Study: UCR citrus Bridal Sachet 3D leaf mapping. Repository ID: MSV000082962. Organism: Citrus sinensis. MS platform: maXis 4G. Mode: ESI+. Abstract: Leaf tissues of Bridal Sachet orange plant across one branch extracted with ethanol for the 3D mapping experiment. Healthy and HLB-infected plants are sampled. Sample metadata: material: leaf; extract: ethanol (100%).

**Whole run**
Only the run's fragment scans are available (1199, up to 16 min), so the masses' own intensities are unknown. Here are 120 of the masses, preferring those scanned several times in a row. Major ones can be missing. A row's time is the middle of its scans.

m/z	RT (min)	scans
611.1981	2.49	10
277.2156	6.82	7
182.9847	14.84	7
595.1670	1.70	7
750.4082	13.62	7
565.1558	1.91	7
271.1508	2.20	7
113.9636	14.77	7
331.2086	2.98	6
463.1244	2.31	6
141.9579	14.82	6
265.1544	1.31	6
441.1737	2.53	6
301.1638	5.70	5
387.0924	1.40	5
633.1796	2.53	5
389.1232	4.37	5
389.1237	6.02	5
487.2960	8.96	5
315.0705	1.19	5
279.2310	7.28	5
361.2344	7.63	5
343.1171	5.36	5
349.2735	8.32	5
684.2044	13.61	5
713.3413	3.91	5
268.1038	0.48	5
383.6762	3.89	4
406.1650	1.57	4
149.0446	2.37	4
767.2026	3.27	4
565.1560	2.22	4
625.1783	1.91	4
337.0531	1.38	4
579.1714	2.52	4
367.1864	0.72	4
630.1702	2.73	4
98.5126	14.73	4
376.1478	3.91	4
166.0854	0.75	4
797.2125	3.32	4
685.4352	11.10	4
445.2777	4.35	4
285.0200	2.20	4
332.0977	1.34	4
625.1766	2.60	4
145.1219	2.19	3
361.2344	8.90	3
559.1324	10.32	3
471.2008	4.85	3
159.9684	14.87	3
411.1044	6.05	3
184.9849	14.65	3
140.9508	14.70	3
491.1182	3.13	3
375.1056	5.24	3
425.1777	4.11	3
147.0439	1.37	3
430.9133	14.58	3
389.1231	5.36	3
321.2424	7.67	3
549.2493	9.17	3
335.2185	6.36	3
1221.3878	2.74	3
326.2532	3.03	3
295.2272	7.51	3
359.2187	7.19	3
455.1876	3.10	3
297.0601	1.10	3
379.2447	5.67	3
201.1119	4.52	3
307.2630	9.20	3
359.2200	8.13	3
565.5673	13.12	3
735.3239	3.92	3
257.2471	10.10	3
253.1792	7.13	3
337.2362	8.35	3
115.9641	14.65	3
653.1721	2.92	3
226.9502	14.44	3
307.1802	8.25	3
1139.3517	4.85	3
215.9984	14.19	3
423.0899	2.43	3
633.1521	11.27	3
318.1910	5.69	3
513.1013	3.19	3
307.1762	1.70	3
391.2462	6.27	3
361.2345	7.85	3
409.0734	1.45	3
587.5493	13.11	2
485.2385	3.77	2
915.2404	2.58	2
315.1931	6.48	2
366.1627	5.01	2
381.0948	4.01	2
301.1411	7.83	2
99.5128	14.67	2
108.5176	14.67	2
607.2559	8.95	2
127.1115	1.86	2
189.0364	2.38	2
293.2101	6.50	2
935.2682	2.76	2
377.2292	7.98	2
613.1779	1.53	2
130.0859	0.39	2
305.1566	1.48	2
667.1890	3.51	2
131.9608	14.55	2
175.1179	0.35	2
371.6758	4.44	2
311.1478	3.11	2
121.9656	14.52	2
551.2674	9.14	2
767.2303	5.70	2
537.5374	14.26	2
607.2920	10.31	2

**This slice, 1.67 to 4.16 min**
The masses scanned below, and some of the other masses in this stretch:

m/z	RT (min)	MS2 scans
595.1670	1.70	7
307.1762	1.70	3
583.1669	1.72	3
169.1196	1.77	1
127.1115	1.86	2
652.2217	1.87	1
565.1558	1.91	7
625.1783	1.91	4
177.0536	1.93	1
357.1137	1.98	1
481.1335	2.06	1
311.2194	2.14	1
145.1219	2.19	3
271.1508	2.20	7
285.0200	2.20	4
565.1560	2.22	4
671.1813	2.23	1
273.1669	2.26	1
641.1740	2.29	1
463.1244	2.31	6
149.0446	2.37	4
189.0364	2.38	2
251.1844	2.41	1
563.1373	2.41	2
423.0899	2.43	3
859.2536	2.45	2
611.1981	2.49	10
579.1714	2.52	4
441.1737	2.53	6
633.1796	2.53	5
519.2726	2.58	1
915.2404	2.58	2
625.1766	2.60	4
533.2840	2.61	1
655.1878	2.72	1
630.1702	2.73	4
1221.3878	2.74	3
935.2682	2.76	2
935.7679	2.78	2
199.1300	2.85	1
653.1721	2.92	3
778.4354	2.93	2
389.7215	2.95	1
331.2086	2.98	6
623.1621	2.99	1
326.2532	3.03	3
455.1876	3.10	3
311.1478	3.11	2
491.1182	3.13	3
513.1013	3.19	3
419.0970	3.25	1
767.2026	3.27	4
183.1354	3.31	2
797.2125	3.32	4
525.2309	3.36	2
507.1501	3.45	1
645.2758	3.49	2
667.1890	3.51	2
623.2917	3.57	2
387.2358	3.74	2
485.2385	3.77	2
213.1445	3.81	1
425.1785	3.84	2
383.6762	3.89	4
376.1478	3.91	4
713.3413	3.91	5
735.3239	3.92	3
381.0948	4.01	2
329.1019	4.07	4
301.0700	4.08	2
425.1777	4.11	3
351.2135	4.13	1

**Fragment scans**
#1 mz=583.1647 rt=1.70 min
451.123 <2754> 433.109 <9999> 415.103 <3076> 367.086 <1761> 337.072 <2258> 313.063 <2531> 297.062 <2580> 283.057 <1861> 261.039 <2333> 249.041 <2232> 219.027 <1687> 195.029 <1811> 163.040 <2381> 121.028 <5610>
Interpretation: Best ion formula, uncertain: C26H31O15+.
Assigned peaks:
- 451.123 C21H23O11+
- 433.109 C21H21O10+
- 367.086 C13H19O12+
- 337.072 C12H17O11+
- 297.062 C13H13O8+
- 283.057 C16H11O5+
- 261.039 C13H9O6+
- 219.027 C11H7O5+
- 195.029 C9H7O5+
- 163.040 C9H7O3+
- 121.028 C7H5O2+

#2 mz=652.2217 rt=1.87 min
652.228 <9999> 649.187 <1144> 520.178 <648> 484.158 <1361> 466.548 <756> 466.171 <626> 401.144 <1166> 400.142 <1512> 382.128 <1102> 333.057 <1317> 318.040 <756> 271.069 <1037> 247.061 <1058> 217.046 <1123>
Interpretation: Best ion formula, uncertain: C30H38NO15+. This ion alone may not settle the call.
Assigned peaks:
- 652.228 C30H38NO15+ precursor
- 520.178 C25H30NO11+
- 484.158 C25H26NO9+
- 401.144 C18H25O10+
- 400.142 C14H26NO12+
- 382.128 C21H20NO6+
- 333.057 C16H13O8+

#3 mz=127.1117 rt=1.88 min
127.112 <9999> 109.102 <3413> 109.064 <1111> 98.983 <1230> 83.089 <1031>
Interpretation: Ion C8H15O+, likely [M+H]+ of C8H14O; structure open.
Structure candidates for C8H14O [M+H]+, most likely first:
- 3,5-dimethylcyclohexanone, CC1CC(=O)CC(C)C1, p=0.37
- 2,4,4-trimethylcyclopentan-1-one, CC1CC(C)(C)CC1=O, p=0.09
- 4-methyl-2-methylidenecyclohexan-1-ol, C=C1CC(C)CCC1O, p=0.06
- not listed, p=0.48
Assigned peaks:
- 127.112 C8H15O+ precursor
- 109.102 C8H13+ (H2O lost)

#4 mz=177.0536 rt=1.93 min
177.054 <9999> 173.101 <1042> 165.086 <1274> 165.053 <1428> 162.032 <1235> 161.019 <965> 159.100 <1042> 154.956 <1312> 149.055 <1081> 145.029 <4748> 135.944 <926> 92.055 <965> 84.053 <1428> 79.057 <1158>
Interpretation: Best ion formula, uncertain: C10H9O3+. May be an in-source fragment.

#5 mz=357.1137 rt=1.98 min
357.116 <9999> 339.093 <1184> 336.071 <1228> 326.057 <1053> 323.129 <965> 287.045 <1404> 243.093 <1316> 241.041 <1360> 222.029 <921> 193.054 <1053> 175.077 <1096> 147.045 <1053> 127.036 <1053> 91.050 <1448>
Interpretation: Composition C14H22NaO9+; not identified further. This ion alone may not settle the call.

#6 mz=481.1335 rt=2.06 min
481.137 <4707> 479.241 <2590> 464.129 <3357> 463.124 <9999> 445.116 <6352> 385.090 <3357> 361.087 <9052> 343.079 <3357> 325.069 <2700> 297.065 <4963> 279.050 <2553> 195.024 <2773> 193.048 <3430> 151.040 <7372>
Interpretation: Best ion formula, uncertain: C22H25O12+. This ion alone may not settle the call.
Assigned peaks:
- 481.137 C22H25O12+ precursor
- 463.124 C22H23O11+ (H2O lost)
- 385.090 C20H17O8+
- 361.087 C18H17O8+
- 343.079 C18H15O7+
- 279.050 C13H11O7+
- 193.048 C10H9O4+
- 151.040 C8H7O3+

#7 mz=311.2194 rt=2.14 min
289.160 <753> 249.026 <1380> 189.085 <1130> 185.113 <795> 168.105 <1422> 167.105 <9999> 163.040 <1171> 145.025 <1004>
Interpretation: Best ion formula, uncertain: C16H32NaO4+. A better scan would help confirm this.
Assigned peaks:
- 185.113 C8H18NaO3+

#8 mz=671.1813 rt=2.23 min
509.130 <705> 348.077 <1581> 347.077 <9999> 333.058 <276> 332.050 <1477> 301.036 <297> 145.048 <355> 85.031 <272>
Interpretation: Ion C29H35O18+, likely [M+H]+ of C29H34O18; structure open. Class: Flavonoids.
Structure candidates for C29H34O18 [M+H]+, most likely first:
- COc1cc(-c2oc3cc(O)c(OC)c(O)c3c(=O)c2OC2OC(COC3OC(CO)C(O)C(O)C3O)C(O)C(O)C2O)ccc1O, p=0.08
- Limocitrin 3-O-sophoroside, COc1cc(-c2oc3c(OC)c(O)cc(O)c3c(=O)c2OC2OC(CO)C(O)C(O)C2OC2OC(CO)C(O)C(O)C2O)ccc1O, p=0.03
- COc1cc(-c2oc3c(OC)c(O)cc(O)c3c(=O)c2OC2OC(COC3OC(CO)C(O)C(O)C3O)C(O)C(O)C2O)ccc1O (in silico), p=0.03
- not listed, p=0.86
Assigned peaks:
- 509.130 C23H25O13+
- 347.077 C17H15O8+

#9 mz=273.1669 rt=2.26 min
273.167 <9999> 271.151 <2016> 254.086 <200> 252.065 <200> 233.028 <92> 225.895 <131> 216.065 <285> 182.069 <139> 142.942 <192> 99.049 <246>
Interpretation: Best ion formula, uncertain: C12H26NaO5+. This ion alone may not settle the call.

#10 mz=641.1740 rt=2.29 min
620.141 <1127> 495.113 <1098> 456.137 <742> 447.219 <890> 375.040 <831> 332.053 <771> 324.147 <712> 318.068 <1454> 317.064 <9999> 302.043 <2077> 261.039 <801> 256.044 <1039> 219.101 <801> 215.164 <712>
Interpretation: Likely Isorhamnetin-3,7-di-O-glucoside, COc1cc(-c2oc3cc(OC4OC(CO)C(O)C(O)C4O)cc(O)c3c(=O)c2OC2OC(CO)C(O)C(O)C2O)ccc1O or a close isomer (C28H32O17, [M+H]+).
Assigned peaks:
- 495.113 C22H23O13+
- 375.040 C10H15O15+
- 317.064 C16H13O7+
- 261.039 C13H9O6+
- 219.101 C13H15O3+
- 215.164 C12H23O3+

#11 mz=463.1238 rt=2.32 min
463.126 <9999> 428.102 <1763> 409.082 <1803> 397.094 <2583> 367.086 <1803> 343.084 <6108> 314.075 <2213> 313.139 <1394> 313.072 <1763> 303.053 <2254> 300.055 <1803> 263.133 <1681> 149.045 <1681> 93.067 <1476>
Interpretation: Composition C22H23O11+; not identified further. A better scan would help confirm this. Some main peaks are unassigned, so the spectrum may be mixed.

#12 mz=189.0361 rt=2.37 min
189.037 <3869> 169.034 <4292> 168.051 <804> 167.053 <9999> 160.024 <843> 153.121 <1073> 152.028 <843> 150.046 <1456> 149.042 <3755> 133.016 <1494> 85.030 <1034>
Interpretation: Likely siloxane background ion.

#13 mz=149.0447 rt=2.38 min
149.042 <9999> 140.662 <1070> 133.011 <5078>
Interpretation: Best ion formula, uncertain: C4H6N4NaO+. A better scan would help confirm this.

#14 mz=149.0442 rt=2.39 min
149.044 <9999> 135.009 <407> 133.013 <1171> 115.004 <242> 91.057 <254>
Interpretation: Composition C4H6N4NaO+; not identified further. A better scan would help confirm this.

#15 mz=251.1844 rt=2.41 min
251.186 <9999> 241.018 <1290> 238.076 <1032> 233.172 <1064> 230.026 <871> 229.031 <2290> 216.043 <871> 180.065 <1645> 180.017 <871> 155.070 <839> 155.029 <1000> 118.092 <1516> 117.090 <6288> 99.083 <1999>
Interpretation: Best ion formula, uncertain: C12H27O5+. A better scan would help confirm this.

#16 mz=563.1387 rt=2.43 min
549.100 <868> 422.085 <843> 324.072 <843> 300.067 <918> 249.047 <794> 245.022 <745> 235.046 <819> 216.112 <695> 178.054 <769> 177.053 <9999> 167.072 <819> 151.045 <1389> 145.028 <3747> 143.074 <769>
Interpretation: Best ion formula, uncertain: C26H27O14+. A better scan would help confirm this.
Structure candidates for C26H26O14 [M+H]+, most likely first:
- COc1cc(C=CC(=O)OC(C(=O)O)C(O)C(OC(=O)C=Cc2ccc(O)c(OC)c2)C(O)C(=O)O)ccc1O, p=0.19
- COc1cc(C=CC(=O)OC(C(=O)O)C(O)C(O)C(OC(=O)C=Cc2ccc(O)c(OC)c2)C(=O)O)ccc1O (in silico), p=0.06
- not listed, p=0.75
Assigned peaks:
- 235.046 C8H11O8+
- 177.053 C10H9O3+
- 145.028 C9H5O2+

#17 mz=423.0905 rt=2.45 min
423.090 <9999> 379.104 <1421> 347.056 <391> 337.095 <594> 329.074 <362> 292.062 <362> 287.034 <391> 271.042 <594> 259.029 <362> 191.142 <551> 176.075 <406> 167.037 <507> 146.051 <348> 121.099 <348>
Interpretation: Best ion formula, uncertain: C17H20NaO11+. A better scan would help confirm this.

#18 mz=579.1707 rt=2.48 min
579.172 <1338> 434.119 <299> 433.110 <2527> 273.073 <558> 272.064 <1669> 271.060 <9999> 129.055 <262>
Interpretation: Tentatively Isorhoifolin, CC1OC(OCC2OC(Oc3cc(O)c4c(=O)cc(-c5ccc(O)cc5)oc4c3)C(O)C(O)C2O)C(O)C(O)C1O or a related isomer (C27H30O14, [M+H]+).
Assigned peaks:
- 579.172 C27H31O14+ precursor
- 433.110 C21H21O10+
- 273.073 C15H13O5+
- 271.060 C15H11O5+

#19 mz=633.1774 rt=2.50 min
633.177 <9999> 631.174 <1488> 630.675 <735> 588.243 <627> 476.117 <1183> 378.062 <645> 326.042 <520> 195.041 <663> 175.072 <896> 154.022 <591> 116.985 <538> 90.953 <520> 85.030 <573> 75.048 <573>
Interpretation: Composition C28H34NaO15+; not identified further. A better scan would help confirm this.
Assigned peaks:
- 195.041 C11H8NaO2+
- 175.072 C9H12NaO2+

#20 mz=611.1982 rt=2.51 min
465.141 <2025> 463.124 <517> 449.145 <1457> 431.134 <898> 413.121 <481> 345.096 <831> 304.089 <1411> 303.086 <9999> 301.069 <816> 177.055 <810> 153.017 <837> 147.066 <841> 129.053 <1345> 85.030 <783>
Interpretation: Formula C28H34O15, ion [M+H]+. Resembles Hesperidin (COc1ccc(C2CC(=O)c3c(O)cc(OC4OC(COC5OC(C)C(O)C(O)C5O)C(O)C(O)C4O)cc3O2)cc1O) but not peak for peak; possibly an isomer. Alternative with the same formula: Neohesperidin (COc1ccc(C2CC(=O)c3c(O)cc(OC4OC(CO)C(O)C(O)C4OC4OC(C)C(O)C(O)C4O)cc3O2)cc1O).
Assigned peaks:
- 465.141 C22H25O11+
- 449.145 C22H25O10+
- 431.134 C22H23O9+
- 413.121 C22H21O8+
- 345.096 C18H17O7+
- 303.086 C16H15O6+
- 177.055 C10H9O3+
- 153.017 C7H5O4+
- 147.066 C6H11O4+
- 129.053 C6H9O3+

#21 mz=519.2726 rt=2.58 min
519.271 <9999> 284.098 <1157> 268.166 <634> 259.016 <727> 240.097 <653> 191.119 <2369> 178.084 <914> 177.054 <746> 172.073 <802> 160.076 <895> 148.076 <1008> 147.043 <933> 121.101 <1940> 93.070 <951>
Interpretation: Ion C27H39N2O8+, likely [M+H]+ of C27H38N2O8; structure open. A better scan would help confirm this.
Assigned peaks:
- 519.271 C27H39N2O8+ precursor
- 178.084 C10H12NO2+
- 177.054 C10H9O3+
- 160.076 C10H10NO+
- 148.076 C9H10NO+
- 147.043 C9H7O2+
- 121.101 C9H13+
- 93.070 C7H9+

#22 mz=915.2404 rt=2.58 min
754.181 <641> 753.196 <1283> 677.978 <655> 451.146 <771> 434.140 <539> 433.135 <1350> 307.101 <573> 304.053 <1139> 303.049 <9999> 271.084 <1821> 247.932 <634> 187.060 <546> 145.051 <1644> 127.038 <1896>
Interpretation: Ion C39H47O25+, likely [M+H]+ of C39H46O25; structure open.
Assigned peaks:
- 433.135 C18H25O12+
- 307.101 C12H19O9+
- 303.049 C15H11O7+
- 187.060 C8H11O5+
- 127.038 C6H7O3+

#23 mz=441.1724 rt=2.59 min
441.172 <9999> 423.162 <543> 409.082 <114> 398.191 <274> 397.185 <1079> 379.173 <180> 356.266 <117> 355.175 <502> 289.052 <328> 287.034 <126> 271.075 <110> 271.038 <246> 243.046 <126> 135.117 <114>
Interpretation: Best ion formula, uncertain: C19H30NaO10+.
Assigned peaks:
- 441.172 C19H30NaO10+ precursor
- 423.162 C19H28NaO9+ (H2O lost)
- 397.185 C18H30NaO8+ (CO2 lost)
- 379.173 C18H28NaO7+ (CH2O3 lost)
- 287.034 C9H12NaO9+
- 243.046 C8H12NaO7+
- 135.117 C10H15+

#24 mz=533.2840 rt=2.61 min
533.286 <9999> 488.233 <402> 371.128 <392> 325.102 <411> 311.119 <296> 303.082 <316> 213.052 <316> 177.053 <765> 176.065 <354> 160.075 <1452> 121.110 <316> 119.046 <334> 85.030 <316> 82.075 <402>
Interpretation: No confident match or formula.

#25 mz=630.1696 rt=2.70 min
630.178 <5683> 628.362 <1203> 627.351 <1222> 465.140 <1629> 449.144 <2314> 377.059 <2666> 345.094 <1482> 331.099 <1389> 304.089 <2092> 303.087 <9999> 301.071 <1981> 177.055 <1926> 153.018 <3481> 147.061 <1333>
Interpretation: No annotation.

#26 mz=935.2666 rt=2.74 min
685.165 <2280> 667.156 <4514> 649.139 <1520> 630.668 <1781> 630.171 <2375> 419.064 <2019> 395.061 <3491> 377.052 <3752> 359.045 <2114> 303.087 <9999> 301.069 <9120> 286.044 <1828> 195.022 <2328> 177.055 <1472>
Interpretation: Best ion formula, uncertain: C39H51O26+.
Assigned peaks:
- 667.156 C22H35O23+
- 419.064 C12H19O16+
- 395.061 C17H15O11+
- 303.087 C16H15O6+
- 301.069 C16H13O6+
- 177.055 C10H9O3+

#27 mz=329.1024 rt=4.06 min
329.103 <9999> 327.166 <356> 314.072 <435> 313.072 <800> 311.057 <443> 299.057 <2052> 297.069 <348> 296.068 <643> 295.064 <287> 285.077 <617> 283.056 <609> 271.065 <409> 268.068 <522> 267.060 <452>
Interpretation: Ion C18H17O6+, likely [M+H]+ of C18H16O6; structure open.

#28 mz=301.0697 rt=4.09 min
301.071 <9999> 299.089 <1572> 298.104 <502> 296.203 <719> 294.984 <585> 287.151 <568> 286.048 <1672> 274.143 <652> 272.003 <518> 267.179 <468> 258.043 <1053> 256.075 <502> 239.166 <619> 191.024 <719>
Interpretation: Best ion formula, uncertain: C16H13O6+.

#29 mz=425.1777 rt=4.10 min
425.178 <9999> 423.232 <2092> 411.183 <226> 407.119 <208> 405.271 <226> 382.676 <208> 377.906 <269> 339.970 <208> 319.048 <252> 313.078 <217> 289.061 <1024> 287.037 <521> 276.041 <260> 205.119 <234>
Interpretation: Best ion formula, uncertain: C19H30NaO9+. A better scan would help confirm this.

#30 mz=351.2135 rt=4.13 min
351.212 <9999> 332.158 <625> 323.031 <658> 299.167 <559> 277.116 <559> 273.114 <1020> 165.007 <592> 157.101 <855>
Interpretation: Best ion formula, uncertain: C20H31O5+. A better scan would help confirm this.

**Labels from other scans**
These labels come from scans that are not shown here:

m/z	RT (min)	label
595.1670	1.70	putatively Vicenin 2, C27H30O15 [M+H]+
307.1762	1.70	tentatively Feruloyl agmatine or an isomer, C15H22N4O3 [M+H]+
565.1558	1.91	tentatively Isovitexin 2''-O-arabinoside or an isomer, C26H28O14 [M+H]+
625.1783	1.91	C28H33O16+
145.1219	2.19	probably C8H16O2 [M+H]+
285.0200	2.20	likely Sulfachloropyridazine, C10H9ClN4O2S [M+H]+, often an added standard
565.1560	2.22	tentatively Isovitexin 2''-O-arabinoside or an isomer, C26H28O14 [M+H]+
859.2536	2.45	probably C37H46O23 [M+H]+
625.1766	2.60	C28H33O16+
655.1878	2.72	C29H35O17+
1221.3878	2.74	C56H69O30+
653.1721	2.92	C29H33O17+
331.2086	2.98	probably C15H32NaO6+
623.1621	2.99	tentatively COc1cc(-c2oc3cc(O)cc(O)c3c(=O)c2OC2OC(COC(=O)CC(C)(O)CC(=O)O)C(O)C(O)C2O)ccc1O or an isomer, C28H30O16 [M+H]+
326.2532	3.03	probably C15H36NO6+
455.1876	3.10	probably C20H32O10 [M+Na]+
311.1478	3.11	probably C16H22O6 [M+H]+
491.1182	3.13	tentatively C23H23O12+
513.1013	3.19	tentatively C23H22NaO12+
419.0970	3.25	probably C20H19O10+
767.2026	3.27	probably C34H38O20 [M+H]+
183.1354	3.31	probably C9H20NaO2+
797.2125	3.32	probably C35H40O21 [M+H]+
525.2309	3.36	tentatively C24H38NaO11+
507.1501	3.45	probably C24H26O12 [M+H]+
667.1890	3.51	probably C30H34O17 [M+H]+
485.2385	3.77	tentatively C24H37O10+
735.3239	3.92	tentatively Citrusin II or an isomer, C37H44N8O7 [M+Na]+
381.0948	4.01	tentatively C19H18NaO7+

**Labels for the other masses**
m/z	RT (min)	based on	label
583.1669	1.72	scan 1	tentatively C26H31O15+
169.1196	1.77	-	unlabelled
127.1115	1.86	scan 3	probably C8H14O [M+H]+
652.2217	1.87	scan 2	tentatively C30H38NO15+
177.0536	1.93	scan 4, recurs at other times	tentatively C10H9O3+ (perhaps background, or a peak's tail)
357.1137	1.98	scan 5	probably C14H22NaO9+
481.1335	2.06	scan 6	tentatively C22H25O12+
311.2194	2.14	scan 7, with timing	probably [2M+Na]+ of the molecule that gives 145.1219 (C8H16O2)
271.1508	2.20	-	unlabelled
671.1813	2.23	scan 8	probably C29H34O18 [M+H]+
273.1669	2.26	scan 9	tentatively C12H26NaO5+
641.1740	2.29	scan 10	likely Isorhamnetin-3,7-di-O-glucoside or an isomer, C28H32O17 [M+H]+
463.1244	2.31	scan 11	probably C22H23O11+ (the spectrum may be mixed)
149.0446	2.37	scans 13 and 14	tentatively C4H6N4NaO+
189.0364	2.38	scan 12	probably a siloxane background ion
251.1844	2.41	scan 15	tentatively C12H27O5+
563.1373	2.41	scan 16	tentatively C26H27O14+
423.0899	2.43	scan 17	tentatively C17H20NaO11+
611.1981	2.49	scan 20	tentatively Hesperidin or an isomer, C28H34O15 [M+H]+
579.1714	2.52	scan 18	tentatively Isorhoifolin or an isomer, C27H30O14 [M+H]+
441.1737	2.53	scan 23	tentatively C19H30NaO10+
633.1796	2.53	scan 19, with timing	probably [M+Na]+ of the molecule that gives 611.1981 (tentatively Hesperidin or an isomer)
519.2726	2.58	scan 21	probably C27H38N2O8 [M+H]+
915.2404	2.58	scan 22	probably C39H46O25 [M+H]+
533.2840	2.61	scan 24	unlabelled
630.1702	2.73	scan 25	unlabelled
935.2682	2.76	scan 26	tentatively C39H51O26+
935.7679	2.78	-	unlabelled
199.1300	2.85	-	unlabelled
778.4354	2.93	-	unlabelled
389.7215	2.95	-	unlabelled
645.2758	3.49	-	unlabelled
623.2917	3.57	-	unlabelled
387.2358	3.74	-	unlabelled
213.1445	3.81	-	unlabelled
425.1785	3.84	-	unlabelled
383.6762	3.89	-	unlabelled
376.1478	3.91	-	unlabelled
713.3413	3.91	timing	probably [M+H]+ of the molecule that gives 735.3239 (tentatively Citrusin II or an isomer)
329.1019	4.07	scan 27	probably C18H16O6 [M+H]+
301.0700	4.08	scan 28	tentatively C16H13O6+
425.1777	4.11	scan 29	tentatively C19H30NaO9+
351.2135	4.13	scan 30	tentatively C20H31O5+

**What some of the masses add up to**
- At 2.19 min, 2 masses probably come from one molecule, C8H16O2: 145.1219 [M+H]+ and 311.2194 [2M+Na]+.
- At 2.49 min, 2 masses probably come from one molecule, tentatively Hesperidin or an isomer (C28H34O15): 611.1981 [M+H]+ and 633.1796 [M+Na]+.
- At 3.92 min, 2 masses probably come from one molecule, tentatively Citrusin II or an isomer (C37H44N8O7): 735.3239 [M+Na]+ and 713.3413 [M+H]+.